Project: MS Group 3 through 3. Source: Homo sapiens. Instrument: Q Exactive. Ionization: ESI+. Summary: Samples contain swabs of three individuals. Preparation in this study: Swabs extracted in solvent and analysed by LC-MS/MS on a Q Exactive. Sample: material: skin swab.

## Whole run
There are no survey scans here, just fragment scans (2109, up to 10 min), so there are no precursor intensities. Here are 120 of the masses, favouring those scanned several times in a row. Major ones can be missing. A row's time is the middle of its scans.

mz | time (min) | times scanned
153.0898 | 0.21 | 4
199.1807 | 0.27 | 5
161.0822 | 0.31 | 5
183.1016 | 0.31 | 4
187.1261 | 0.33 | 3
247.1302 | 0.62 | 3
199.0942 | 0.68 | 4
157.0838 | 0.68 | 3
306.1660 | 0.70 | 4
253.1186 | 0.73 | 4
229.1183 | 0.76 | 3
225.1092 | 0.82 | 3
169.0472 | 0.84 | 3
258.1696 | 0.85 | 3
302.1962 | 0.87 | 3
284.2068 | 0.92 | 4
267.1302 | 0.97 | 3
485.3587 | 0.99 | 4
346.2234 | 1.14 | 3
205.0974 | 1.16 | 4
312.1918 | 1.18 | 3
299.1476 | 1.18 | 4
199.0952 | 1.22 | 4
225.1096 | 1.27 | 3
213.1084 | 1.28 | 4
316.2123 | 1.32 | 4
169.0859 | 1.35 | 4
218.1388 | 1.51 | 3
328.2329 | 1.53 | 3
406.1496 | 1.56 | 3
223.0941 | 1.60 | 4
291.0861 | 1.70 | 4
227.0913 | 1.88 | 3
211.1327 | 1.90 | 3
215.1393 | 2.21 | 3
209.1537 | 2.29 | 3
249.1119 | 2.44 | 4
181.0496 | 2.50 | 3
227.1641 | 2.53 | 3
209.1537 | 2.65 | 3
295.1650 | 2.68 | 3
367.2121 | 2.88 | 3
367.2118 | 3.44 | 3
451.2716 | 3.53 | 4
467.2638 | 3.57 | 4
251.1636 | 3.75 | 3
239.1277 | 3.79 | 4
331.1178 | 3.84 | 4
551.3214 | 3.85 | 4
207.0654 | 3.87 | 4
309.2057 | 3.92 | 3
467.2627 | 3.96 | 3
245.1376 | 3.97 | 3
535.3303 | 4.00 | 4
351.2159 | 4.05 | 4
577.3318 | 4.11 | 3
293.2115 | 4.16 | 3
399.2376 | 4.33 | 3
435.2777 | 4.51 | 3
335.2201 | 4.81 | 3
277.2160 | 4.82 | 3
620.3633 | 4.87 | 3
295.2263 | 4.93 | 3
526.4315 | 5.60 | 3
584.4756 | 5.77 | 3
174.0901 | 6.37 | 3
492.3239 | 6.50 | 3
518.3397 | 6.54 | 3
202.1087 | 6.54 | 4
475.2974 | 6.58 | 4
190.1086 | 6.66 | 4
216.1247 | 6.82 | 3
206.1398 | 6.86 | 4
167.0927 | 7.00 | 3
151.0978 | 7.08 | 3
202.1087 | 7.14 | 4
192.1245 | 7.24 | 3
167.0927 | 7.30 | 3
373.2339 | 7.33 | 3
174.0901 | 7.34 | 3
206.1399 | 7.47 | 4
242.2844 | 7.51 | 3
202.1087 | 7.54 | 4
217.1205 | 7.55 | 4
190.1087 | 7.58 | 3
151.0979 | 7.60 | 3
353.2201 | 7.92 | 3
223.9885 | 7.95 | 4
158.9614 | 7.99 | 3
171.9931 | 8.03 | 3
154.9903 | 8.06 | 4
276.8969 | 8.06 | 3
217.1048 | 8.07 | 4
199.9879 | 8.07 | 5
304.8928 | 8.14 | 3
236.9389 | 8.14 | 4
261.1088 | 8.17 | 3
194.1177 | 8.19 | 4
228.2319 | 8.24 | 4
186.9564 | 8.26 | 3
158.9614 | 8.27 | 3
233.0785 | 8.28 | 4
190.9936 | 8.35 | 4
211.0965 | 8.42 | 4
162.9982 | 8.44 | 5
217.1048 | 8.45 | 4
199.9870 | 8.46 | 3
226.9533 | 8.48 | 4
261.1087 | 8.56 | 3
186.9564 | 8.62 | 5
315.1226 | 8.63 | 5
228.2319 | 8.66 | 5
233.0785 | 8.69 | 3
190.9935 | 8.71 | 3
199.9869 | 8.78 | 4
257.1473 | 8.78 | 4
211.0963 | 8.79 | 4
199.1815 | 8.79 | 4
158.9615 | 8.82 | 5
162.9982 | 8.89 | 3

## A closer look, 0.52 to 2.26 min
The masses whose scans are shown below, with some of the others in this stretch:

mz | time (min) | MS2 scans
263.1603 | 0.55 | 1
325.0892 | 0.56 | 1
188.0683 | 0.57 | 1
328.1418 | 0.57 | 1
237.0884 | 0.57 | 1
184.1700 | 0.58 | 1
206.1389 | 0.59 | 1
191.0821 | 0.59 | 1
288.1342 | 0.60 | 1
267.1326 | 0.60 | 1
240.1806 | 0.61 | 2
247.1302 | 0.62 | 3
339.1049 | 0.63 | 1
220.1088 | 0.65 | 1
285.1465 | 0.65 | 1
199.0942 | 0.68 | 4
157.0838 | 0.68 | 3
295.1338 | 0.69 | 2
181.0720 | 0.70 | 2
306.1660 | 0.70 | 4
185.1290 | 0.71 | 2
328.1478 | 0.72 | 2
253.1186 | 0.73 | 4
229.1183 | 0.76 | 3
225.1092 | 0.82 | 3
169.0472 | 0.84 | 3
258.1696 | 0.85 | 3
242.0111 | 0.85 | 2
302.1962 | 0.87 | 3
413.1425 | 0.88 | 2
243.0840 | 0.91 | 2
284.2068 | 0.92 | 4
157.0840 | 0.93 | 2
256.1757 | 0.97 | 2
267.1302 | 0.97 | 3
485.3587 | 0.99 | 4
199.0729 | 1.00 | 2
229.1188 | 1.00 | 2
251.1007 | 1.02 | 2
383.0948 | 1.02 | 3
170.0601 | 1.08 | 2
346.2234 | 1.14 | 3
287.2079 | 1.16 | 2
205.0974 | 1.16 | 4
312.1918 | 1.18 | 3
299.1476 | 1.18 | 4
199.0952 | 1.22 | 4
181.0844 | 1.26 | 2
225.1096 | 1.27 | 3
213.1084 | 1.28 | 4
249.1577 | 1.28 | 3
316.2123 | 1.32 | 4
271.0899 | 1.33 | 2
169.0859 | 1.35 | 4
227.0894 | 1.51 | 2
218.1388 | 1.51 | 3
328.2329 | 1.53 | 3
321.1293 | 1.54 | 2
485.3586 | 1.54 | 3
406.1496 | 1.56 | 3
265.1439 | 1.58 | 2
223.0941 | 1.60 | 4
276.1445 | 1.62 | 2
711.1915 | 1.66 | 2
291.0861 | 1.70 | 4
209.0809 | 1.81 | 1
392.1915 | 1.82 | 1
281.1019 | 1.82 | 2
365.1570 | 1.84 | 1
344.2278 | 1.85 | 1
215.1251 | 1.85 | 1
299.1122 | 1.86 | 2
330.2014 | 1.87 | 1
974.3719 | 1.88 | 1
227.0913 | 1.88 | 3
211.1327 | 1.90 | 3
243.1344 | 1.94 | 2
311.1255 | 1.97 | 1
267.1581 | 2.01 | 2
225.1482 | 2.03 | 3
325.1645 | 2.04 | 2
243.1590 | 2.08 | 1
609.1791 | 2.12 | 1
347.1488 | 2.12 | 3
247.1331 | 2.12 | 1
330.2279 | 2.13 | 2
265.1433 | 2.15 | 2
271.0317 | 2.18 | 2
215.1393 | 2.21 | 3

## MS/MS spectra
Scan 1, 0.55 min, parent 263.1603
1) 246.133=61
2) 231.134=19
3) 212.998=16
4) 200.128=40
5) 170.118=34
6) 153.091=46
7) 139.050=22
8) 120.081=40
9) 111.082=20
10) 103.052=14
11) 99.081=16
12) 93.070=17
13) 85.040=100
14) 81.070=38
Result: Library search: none. Candidate ion formulas, none certain: C11H23N2O5+, score 0.85. Assuming C11H23N2O5+: assigned ions: 246.133 C11H20NO5+, 231.134 C10H19N2O4+, 200.128 C10H18NO3+, 170.118 C9H16NO2+, 153.091 C9H13O2+, 139.050 C6H7N2O2+, 120.081 C8H10N+, 99.081 C6H11O+, 93.070 C7H9+, 85.040 C3H5N2O+, 81.070 C6H9+. Losses from the precursor: CH4O to 231.134.

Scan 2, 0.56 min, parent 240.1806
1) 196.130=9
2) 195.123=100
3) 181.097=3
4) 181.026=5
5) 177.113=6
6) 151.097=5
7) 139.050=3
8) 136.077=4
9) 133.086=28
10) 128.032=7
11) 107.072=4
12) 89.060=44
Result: C10H26NO5+; most likely C10H22O5 as [M+NH4]+. No structure assigned. This scan alone may not settle the call. Estimated probability 0.76.
Peaks: 89.060 C4H9O2+ | 151.097 C6H15O4+ | 177.113 C8H17O4+ | 195.123 C8H19O5+
Chance of each structure for C10H22O5 [M+NH4]+: 3,6,9,12-Tetraoxatetradecan-1-ol, CCOCCOCCOCCOCCO (27%) | something else (73%)

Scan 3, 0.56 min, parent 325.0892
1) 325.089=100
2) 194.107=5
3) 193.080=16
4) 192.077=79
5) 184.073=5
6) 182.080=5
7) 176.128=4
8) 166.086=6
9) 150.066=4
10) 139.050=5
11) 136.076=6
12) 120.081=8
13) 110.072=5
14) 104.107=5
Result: Tentative composition C13H18NaO8+. This scan alone may not settle the call. Estimated probability 0.84.

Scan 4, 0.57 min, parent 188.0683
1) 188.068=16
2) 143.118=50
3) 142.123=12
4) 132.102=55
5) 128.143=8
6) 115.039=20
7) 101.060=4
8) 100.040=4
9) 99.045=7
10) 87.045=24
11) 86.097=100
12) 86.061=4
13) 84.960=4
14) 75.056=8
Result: Composition C9H11NNaO2+; not identified further. This ion alone may not settle the call. Some main peaks are unassigned, so the spectrum may be mixed.

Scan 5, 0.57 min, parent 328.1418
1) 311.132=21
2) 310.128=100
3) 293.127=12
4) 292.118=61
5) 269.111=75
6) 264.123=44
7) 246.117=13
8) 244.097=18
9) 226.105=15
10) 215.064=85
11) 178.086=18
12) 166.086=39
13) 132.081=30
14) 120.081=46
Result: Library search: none. No formula scored well. By mass alone: 132.081 C9H10N+, 120.081 C8H10N+.

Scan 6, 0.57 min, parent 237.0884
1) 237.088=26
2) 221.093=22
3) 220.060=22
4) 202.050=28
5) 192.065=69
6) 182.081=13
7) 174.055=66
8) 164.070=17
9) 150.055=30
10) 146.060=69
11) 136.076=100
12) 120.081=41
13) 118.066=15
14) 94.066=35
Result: Reads as calcium adduct ion (CaC7H19NO5+). Estimated probability 0.56.

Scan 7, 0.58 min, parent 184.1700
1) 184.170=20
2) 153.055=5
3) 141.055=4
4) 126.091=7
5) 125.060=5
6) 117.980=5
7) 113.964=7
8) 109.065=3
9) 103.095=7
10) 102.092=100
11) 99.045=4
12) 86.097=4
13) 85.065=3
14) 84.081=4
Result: C11H22NO+; most likely C11H21NO as [M+H]+. No structure assigned. Estimated probability 0.74.
Peaks: 84.081 C5H10N+ | 102.092 C5H12NO+ | 126.091 C7H12NO+ | 184.170 C11H22NO+ precursor

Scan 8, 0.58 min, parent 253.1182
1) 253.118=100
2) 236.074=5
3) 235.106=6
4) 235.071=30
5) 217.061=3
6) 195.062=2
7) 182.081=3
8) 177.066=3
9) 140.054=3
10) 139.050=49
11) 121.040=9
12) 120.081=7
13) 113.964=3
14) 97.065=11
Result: C12H17N2O4+; most likely C12H16N2O4 as [M+H]+. No structure assigned. This scan alone may not settle the call. Estimated probability 0.92.
Peaks: 97.065 C6H9O+ | 120.081 C8H10N+ | 121.040 C6H5N2O+ | 139.050 C6H7N2O2+ | 177.066 C9H9N2O2+ | 182.081 C9H12NO3+ | 253.118 C12H17N2O4+ precursor

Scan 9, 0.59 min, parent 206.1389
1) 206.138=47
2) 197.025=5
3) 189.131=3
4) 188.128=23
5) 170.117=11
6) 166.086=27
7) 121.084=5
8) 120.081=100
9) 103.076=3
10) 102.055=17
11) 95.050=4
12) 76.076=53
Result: Likely Dexpanthenol, CC(C)(CO)C(O)C(=O)NCCCO (C9H19NO4, [M+H]+). Estimated probability 0.74.
Peaks: 76.076 C3H10NO+ | 102.055 C4H8NO2+ (piece *C(=O)NCCCO) | 120.081 C8H10N+ | 170.117 C9H16NO2+ | 188.128 C9H18NO3+ | 206.138 C9H20NO4+ precursor
Chance of each structure for C9H19NO4 [M+H]+: Dexpanthenol, CC(C)(CO)C(O)C(=O)NCCCO (74%) | something else (26%)

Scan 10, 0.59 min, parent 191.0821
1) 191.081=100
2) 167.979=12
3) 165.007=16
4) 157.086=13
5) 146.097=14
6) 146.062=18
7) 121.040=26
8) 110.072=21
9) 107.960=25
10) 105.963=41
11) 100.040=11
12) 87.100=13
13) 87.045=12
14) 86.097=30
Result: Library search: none. No formula scored well. Losses from the precursor: CH3NO to 146.062. By mass alone: 87.045 C4H7O2+.

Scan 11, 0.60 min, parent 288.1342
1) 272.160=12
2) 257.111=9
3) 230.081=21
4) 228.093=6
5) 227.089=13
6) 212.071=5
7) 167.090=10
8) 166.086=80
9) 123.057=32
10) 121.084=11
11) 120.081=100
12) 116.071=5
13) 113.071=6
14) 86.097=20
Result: Tentative composition C15H18N3O3+. This spectrum alone may not be enough to confirm it. Estimated probability 0.57.
Peaks: 86.097 C5H12N+ | 113.071 C5H9N2O+ | 116.071 C5H10NO2+ | 120.081 C8H10N+ | 166.086 C9H12NO2+ | 212.071 C13H10NO2+ | 230.081 C13H12NO3+

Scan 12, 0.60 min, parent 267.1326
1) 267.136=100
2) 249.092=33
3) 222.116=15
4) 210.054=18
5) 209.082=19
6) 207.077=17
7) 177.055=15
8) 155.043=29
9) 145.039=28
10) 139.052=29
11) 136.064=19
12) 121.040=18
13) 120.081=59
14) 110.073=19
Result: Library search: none. No formula scored well. By mass alone: 120.081 C8H10N+.

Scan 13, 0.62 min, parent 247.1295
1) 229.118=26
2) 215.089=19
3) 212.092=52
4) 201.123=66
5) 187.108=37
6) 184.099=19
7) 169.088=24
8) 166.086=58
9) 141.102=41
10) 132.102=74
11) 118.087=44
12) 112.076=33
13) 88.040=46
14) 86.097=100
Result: C10H19N2O5+; most likely C10H18N2O5 as [M+H]+. No structure assigned. Estimated probability 0.97.
Peaks: 86.097 C5H12N+ | 88.040 C3H6NO2+ | 112.076 C6H10NO+ | 118.087 C5H12NO2+ | 132.102 C6H14NO2+ | 141.102 C7H13N2O+ | 166.086 C9H12NO2+ | 187.108 C8H15N2O3+ | 201.123 C9H17N2O3+ | 212.092 C10H14NO4+ | 229.118 C10H17N2O4+

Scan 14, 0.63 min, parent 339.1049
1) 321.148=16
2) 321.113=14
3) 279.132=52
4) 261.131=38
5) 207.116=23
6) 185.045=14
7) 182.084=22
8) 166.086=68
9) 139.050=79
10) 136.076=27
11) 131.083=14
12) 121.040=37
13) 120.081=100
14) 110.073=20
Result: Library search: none. No formula scored well. By mass alone: 139.050 C6H7N2O2+, 136.076 C8H10NO+, 120.081 C8H10N+.

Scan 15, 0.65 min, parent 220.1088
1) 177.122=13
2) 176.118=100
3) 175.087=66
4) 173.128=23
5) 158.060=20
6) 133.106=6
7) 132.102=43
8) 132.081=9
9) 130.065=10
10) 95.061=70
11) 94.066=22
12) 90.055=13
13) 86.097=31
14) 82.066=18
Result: C11H14N3O2+; most likely C11H13N3O2 as [M+H]+. No structure assigned. Estimated probability 0.78.
Peaks: 82.066 C5H8N+ | 90.055 C3H8NO2+ | 94.066 C6H8N+ | 95.061 C5H7N2+ | 130.065 C9H8N+ | 132.081 C9H10N+ | 158.060 C10H8NO+ | 175.087 C10H11N2O+ | 176.118 C10H14N3+

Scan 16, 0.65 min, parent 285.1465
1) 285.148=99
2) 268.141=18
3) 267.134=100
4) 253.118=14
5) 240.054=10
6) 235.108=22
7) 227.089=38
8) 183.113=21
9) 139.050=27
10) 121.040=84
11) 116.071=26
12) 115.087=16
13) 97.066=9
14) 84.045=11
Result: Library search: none. No formula scored well. By mass alone: 139.050 C6H7N2O2+, 116.071 C5H10NO2+, 115.087 C5H11N2O+, 84.045 C4H6NO+.

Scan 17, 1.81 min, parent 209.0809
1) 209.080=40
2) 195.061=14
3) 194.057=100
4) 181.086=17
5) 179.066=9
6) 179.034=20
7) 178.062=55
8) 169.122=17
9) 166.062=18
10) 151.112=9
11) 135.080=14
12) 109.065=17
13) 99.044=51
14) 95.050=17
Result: C11H13O4+; most likely C11H12O4 as [M+H]+. No structure assigned. Estimated probability 0.82.
Peaks: 95.050 C6H7O+ | 99.044 C5H7O2+ | 109.065 C7H9O+ | 135.080 C9H11O+ | 166.062 C9H10O3+• | 178.062 C10H10O3+• | 179.034 C9H7O4+ | 181.086 C10H13O3+ | 194.057 C10H10O4+• | 209.080 C11H13O4+ precursor
Chance of each structure for C11H12O4 [M+H]+: 4,6,7-trimethoxy-1-benzofuran, COc1cc(OC)c2ccoc2c1OC (21%) | 4,5,7-trimethoxy-2-benzofuran, COc1cc(OC)c2cocc2c1OC (4%) | 4,5,6-trimethoxy-1-benzofuran, COc1cc2occc2c(OC)c1OC (4%) | something else (71%)

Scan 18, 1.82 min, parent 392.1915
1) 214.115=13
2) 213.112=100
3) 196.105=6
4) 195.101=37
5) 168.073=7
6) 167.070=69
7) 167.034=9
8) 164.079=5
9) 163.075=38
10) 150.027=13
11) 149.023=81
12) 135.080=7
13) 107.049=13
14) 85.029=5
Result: [M+NH4]+ of C17H26O9; a weak lead is Dihydrosyringin, COc1cc(CCCO)cc(OC)c1OC1OC(CO)C(O)C(O)C1O or something close to it. Estimated probability 0.62. Class: Organooxygen compounds.
Peaks: 85.029 C4H5O2+ | 107.049 C7H7O+ | 135.080 C9H11O+ | 149.023 C8H5O3+ | 163.075 C10H11O2+ | 167.034 C8H7O4+ | 167.070 C9H11O3+ | 195.101 C11H15O3+ | 213.112 C11H17O4+

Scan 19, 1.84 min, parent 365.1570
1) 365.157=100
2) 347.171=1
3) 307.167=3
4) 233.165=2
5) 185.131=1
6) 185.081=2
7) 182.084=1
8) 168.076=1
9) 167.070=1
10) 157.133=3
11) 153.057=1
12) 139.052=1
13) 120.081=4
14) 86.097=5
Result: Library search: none. No formula scored well. By mass alone: 120.081 C8H10N+, 86.097 C5H12N+.

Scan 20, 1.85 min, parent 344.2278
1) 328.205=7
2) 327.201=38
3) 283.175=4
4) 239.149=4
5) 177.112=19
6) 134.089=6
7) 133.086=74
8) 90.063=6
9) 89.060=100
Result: Best structure, with high confidence: heptaethylene glycol, OCCOCCOCCOCCOCCOCCOCCO (C14H30O8, [M+NH4]+). Estimated probability 0.96.
Peaks: 89.060 C4H9O2+ (piece *CCOCCO) | 133.086 C6H13O3+ (piece *CCOCCOCCO) | 177.112 C8H17O4+ (piece *CCOCCOCCOCCO) | 327.201 C14H31O8+
Chance of each structure for C14H30O8 [M+NH4]+: heptaethylene glycol, OCCOCCOCCOCCOCCOCCOCCO (96%) | something else (4%)

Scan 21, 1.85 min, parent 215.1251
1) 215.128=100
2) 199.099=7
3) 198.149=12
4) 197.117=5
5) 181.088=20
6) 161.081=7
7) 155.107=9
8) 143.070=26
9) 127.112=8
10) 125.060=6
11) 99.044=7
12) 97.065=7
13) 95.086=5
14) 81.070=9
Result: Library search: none. No formula scored well.

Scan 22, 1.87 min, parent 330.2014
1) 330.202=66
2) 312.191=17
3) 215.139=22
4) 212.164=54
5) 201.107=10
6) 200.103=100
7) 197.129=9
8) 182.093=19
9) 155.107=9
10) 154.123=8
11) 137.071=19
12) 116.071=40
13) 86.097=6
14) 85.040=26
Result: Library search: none. Candidate ion formulas, none certain: C15H28N3O5+, score 0.81. If right, neutral C15H27N3O5, [M+H]+. Assuming C15H28N3O5+: fragment formulas: 312.191 C15H26N3O4+, 215.139 C10H19N2O3+, 212.164 C12H22NO2+, 200.103 C8H14N3O3+, 197.129 C10H17N2O2+, 182.093 C8H12N3O2+, 155.107 C9H15O2+, 154.123 C9H16NO+, 137.071 C7H9N2O+, 116.071 C5H10NO2+, 86.097 C5H12N+, 85.040 C3H5N2O+. Losses from the precursor: H2O to 312.191.

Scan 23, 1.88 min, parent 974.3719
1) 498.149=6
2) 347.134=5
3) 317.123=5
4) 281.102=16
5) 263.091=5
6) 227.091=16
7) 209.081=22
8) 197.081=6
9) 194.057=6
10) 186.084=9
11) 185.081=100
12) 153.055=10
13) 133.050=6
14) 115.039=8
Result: Tentative composition C40H64NO26+. Estimated probability 0.67.
Peaks: 115.039 C5H7O3+ | 133.050 C5H9O4+ | 153.055 C8H9O3+ | 185.081 C9H13O4+ | 197.081 C10H13O4+ | 209.081 C11H13O4+ | 227.091 C11H15O5+ | 263.091 C14H15O5+ | 281.102 C14H17O6+ | 317.123 C14H21O8+ | 347.134 C15H23O9+ | 498.149 C36H20NO2+

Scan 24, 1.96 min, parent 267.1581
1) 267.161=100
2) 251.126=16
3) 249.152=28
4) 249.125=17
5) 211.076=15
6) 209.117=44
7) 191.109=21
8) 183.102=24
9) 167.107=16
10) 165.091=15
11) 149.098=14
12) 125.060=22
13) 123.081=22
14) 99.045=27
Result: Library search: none. No formula scored well. By mass alone: 125.060 C7H9O2+, 99.045 C5H7O2+.

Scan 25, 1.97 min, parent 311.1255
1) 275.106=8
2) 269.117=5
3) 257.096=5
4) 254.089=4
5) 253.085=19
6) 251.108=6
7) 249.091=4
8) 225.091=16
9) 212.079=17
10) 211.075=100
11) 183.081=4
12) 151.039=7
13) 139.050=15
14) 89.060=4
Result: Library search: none. Candidate ion formulas, none certain: C11H23N2O6S+, score 0.26. By mass alone: 139.050 C6H7N2O2+.

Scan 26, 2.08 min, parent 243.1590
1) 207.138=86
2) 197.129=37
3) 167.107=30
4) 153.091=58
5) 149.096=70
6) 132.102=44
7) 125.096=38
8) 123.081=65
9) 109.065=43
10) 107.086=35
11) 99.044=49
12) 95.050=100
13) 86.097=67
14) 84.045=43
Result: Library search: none. No formula scored well. Losses from the precursor: 2 H2O to 207.138. By mass alone: 109.065 C7H9O+, 107.086 C8H11+, 99.044 C5H7O2+, 95.050 C6H7O+, 86.097 C5H12N+.

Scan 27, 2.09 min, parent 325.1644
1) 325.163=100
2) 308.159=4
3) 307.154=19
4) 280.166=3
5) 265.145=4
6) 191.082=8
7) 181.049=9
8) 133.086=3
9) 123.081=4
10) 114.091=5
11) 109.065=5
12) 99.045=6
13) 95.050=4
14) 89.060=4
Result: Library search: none. No formula scored well. Losses from the precursor: H2O to 307.154. By mass alone: 133.086 C6H13O3+, 114.091 C6H12NO+, 109.065 C7H9O+, 99.045 C5H7O2+, 95.050 C6H7O+, 89.060 C4H9O2+.

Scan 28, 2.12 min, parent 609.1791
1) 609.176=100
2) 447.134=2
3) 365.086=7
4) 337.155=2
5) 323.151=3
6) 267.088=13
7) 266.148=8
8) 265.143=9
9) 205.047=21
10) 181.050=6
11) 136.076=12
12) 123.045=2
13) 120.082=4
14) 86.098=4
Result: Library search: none. No formula scored well. By mass alone: 136.076 C8H10NO+, 123.045 C7H7O2+.

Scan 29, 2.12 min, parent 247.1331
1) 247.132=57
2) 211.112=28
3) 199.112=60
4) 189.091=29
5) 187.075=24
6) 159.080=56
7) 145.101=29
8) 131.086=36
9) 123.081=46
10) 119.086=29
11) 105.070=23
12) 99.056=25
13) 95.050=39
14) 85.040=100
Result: Composition C15H19O3+; not identified further. Estimated probability 1.00.
Peaks: 95.050 C6H7O+ | 105.070 C8H9+ | 119.086 C9H11+ | 131.086 C10H11+ | 145.101 C11H13+ | 159.080 C11H11O+ | 187.075 C12H11O2+ | 189.091 C12H13O2+ | 199.112 C14H15O+ | 211.112 C15H15O+ | 247.132 C15H19O3+ precursor

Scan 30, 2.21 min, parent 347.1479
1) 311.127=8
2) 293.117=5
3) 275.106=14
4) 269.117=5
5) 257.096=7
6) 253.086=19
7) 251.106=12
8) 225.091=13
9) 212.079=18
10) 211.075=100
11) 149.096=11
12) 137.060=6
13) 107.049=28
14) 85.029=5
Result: [M+H]+ of C19H22O6; a weak lead is Oc1ccc2cc1-c1cc(ccc1O)CC(O)C(O)CC(O)C(O)C2 or something close to it. Estimated probability 0.51.
Peaks: 85.029 C4H5O2+ | 107.049 C7H7O+ | 137.060 C8H9O2+ | 149.096 C10H13O+ | 211.075 C14H11O2+ | 225.091 C15H13O2+ | 251.106 C17H15O2+ | 253.086 C16H13O3+ | 257.096 C19H13O+ | 269.117 C17H17O3+ | 275.106 C19H15O2+ | 293.117 C19H17O3+ | 311.127 C19H19O4+
Chance of each structure for C19H22O6 [M+H]+: Oc1ccc2cc1-c1cc(ccc1O)CC(O)C(O)CC(O)C(O)C2 (35%) | Oc1ccc2cc1-c1cc(ccc1O)CC(O)C(O)C(O)CC(O)C2 (10%) | something else (55%)

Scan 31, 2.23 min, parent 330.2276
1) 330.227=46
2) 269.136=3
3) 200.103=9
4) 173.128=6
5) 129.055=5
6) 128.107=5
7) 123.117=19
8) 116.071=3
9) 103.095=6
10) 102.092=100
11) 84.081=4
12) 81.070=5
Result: C17H32NO5+; most likely C17H31NO5 as [M+H]+. No structure assigned. Estimated probability 0.90. Class: Fatty Acyls.
Peaks: 81.070 C6H9+ | 102.092 C5H12NO+ | 123.117 C9H15+ | 128.107 C7H14NO+ | 129.055 C6H9O3+ | 330.227 C17H32NO5+ precursor
Chance of each structure for C17H31NO5 [M+H]+: CCOC(=O)CCC(=O)OC1CC(C)(C)N(CCO)C(C)(C)C1 (in silico) (20%) | CCOC(=O)CCC(=O)OC(C)N1C(C)(C)CC(O)CC1(C)C (3%) | something else (77%)

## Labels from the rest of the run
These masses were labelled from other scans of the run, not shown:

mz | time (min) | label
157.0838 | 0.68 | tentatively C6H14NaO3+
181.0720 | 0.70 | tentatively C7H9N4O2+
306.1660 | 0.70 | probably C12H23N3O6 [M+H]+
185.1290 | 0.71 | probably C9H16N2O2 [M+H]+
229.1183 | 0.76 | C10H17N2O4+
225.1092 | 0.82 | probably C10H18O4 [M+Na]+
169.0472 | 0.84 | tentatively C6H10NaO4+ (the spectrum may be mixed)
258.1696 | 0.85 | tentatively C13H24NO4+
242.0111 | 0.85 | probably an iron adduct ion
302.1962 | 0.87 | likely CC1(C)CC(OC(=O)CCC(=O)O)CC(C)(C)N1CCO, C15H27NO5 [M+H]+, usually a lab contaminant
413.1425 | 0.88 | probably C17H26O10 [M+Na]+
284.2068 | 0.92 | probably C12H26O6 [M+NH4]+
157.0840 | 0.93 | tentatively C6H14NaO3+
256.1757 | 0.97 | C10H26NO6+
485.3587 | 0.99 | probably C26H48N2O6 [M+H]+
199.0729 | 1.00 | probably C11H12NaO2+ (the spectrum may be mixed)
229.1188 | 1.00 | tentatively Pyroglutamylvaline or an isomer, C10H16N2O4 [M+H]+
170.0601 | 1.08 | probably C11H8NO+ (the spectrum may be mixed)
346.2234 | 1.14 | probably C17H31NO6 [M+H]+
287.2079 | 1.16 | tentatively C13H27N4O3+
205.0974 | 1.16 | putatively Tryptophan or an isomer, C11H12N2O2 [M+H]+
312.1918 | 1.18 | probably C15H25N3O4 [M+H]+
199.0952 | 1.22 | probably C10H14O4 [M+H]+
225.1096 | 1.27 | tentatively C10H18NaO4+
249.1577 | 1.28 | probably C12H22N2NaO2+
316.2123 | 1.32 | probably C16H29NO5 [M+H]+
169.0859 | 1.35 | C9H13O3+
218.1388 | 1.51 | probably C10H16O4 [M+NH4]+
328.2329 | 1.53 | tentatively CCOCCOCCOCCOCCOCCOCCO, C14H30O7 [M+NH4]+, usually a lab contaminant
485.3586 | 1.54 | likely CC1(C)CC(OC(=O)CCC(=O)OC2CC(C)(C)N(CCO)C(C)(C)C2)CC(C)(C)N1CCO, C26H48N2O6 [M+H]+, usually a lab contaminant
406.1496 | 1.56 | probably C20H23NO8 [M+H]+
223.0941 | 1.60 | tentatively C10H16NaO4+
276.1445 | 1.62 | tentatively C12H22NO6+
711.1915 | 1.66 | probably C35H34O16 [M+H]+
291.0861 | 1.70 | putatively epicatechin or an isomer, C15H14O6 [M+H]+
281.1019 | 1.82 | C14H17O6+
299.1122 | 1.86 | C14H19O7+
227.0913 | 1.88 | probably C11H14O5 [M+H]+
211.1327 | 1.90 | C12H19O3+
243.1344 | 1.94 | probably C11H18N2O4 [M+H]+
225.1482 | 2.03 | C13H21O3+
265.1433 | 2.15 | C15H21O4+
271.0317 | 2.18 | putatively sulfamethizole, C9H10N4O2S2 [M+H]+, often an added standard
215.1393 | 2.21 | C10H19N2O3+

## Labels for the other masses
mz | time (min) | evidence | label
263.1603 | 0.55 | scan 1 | unlabelled
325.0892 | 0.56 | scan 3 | tentatively C13H18NaO8+
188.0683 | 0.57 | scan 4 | probably C9H11NNaO2+ (the spectrum may be mixed)
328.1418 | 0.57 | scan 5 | unlabelled
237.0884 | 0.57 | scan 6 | probably a calcium adduct ion
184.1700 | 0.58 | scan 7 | probably C11H21NO [M+H]+
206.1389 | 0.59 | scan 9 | likely Dexpanthenol, C9H19NO4 [M+H]+
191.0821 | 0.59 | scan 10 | unlabelled
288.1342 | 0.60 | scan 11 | tentatively C15H18N3O3+
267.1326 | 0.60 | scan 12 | unlabelled
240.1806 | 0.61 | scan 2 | probably C10H22O5 [M+NH4]+
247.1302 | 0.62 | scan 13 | probably C10H18N2O5 [M+H]+
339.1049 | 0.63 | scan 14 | unlabelled
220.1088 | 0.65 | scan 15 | probably C11H13N3O2 [M+H]+
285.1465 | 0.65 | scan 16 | unlabelled
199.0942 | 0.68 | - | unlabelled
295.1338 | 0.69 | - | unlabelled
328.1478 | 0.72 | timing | probably [M+Na]+ of the molecule that gives 306.1660 (C12H23N3O6)
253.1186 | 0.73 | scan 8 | probably C12H16N2O4 [M+H]+
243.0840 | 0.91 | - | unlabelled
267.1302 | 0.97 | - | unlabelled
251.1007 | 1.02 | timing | probably [M+Na]+ of the molecule that gives 229.1188 (tentatively Pyroglutamylvaline or an isomer)
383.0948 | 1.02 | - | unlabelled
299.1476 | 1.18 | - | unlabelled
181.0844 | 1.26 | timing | probably [M+H-H2O]+ of the molecule that gives 199.0952 (C10H14O4)
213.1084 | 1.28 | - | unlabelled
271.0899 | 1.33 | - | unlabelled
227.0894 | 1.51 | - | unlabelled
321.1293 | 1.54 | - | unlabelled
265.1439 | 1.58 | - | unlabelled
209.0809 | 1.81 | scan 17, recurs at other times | probably C11H12O4 [M+H]+ (perhaps background, or a peak's tail)
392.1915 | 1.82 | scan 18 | tentatively Dihydrosyringin or an isomer, C17H26O9 [M+NH4]+
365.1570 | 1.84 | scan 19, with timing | probably [M+K]+ of the molecule that gives 344.2278 (heptaethylene glycol), usually a lab contaminant
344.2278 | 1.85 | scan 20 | heptaethylene glycol, C14H30O8 [M+NH4]+, usually a lab contaminant
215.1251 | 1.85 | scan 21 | unlabelled
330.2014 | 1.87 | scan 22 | unlabelled
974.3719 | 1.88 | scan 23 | tentatively C40H64NO26+
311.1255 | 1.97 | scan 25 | unlabelled
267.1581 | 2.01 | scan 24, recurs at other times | unlabelled (perhaps background, or a peak's tail)
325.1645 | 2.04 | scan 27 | unlabelled
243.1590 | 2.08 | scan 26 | unlabelled
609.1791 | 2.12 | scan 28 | unlabelled
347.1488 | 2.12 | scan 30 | tentatively Oc1ccc2cc1-c1cc(ccc1O)CC(O)C(O)CC(O)C(O)C2 or an isomer, C19H22O6 [M+H]+
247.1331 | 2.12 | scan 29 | C15H19O3+
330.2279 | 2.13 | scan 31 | probably C17H31NO5 [M+H]+

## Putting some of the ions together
- At 0.70 min, 2 masses probably come from one molecule, C12H23N3O6: 306.1660 [M+H]+ and 328.1478 [M+Na]+.
- At 1.00 min, 2 masses probably come from one molecule, tentatively Pyroglutamylvaline or an isomer (C10H16N2O4): 229.1188 [M+H]+ and 251.1007 [M+Na]+.
- At 1.22 min, 2 masses probably come from one molecule, C10H14O4: 199.0952 [M+H]+ and 181.0844 [M+H-H2O]+.
- At 1.85 min, 2 masses probably come from one molecule, heptaethylene glycol (C14H30O8), usually a lab contaminant: 344.2278 [M+NH4]+ and 365.1570 [M+K]+.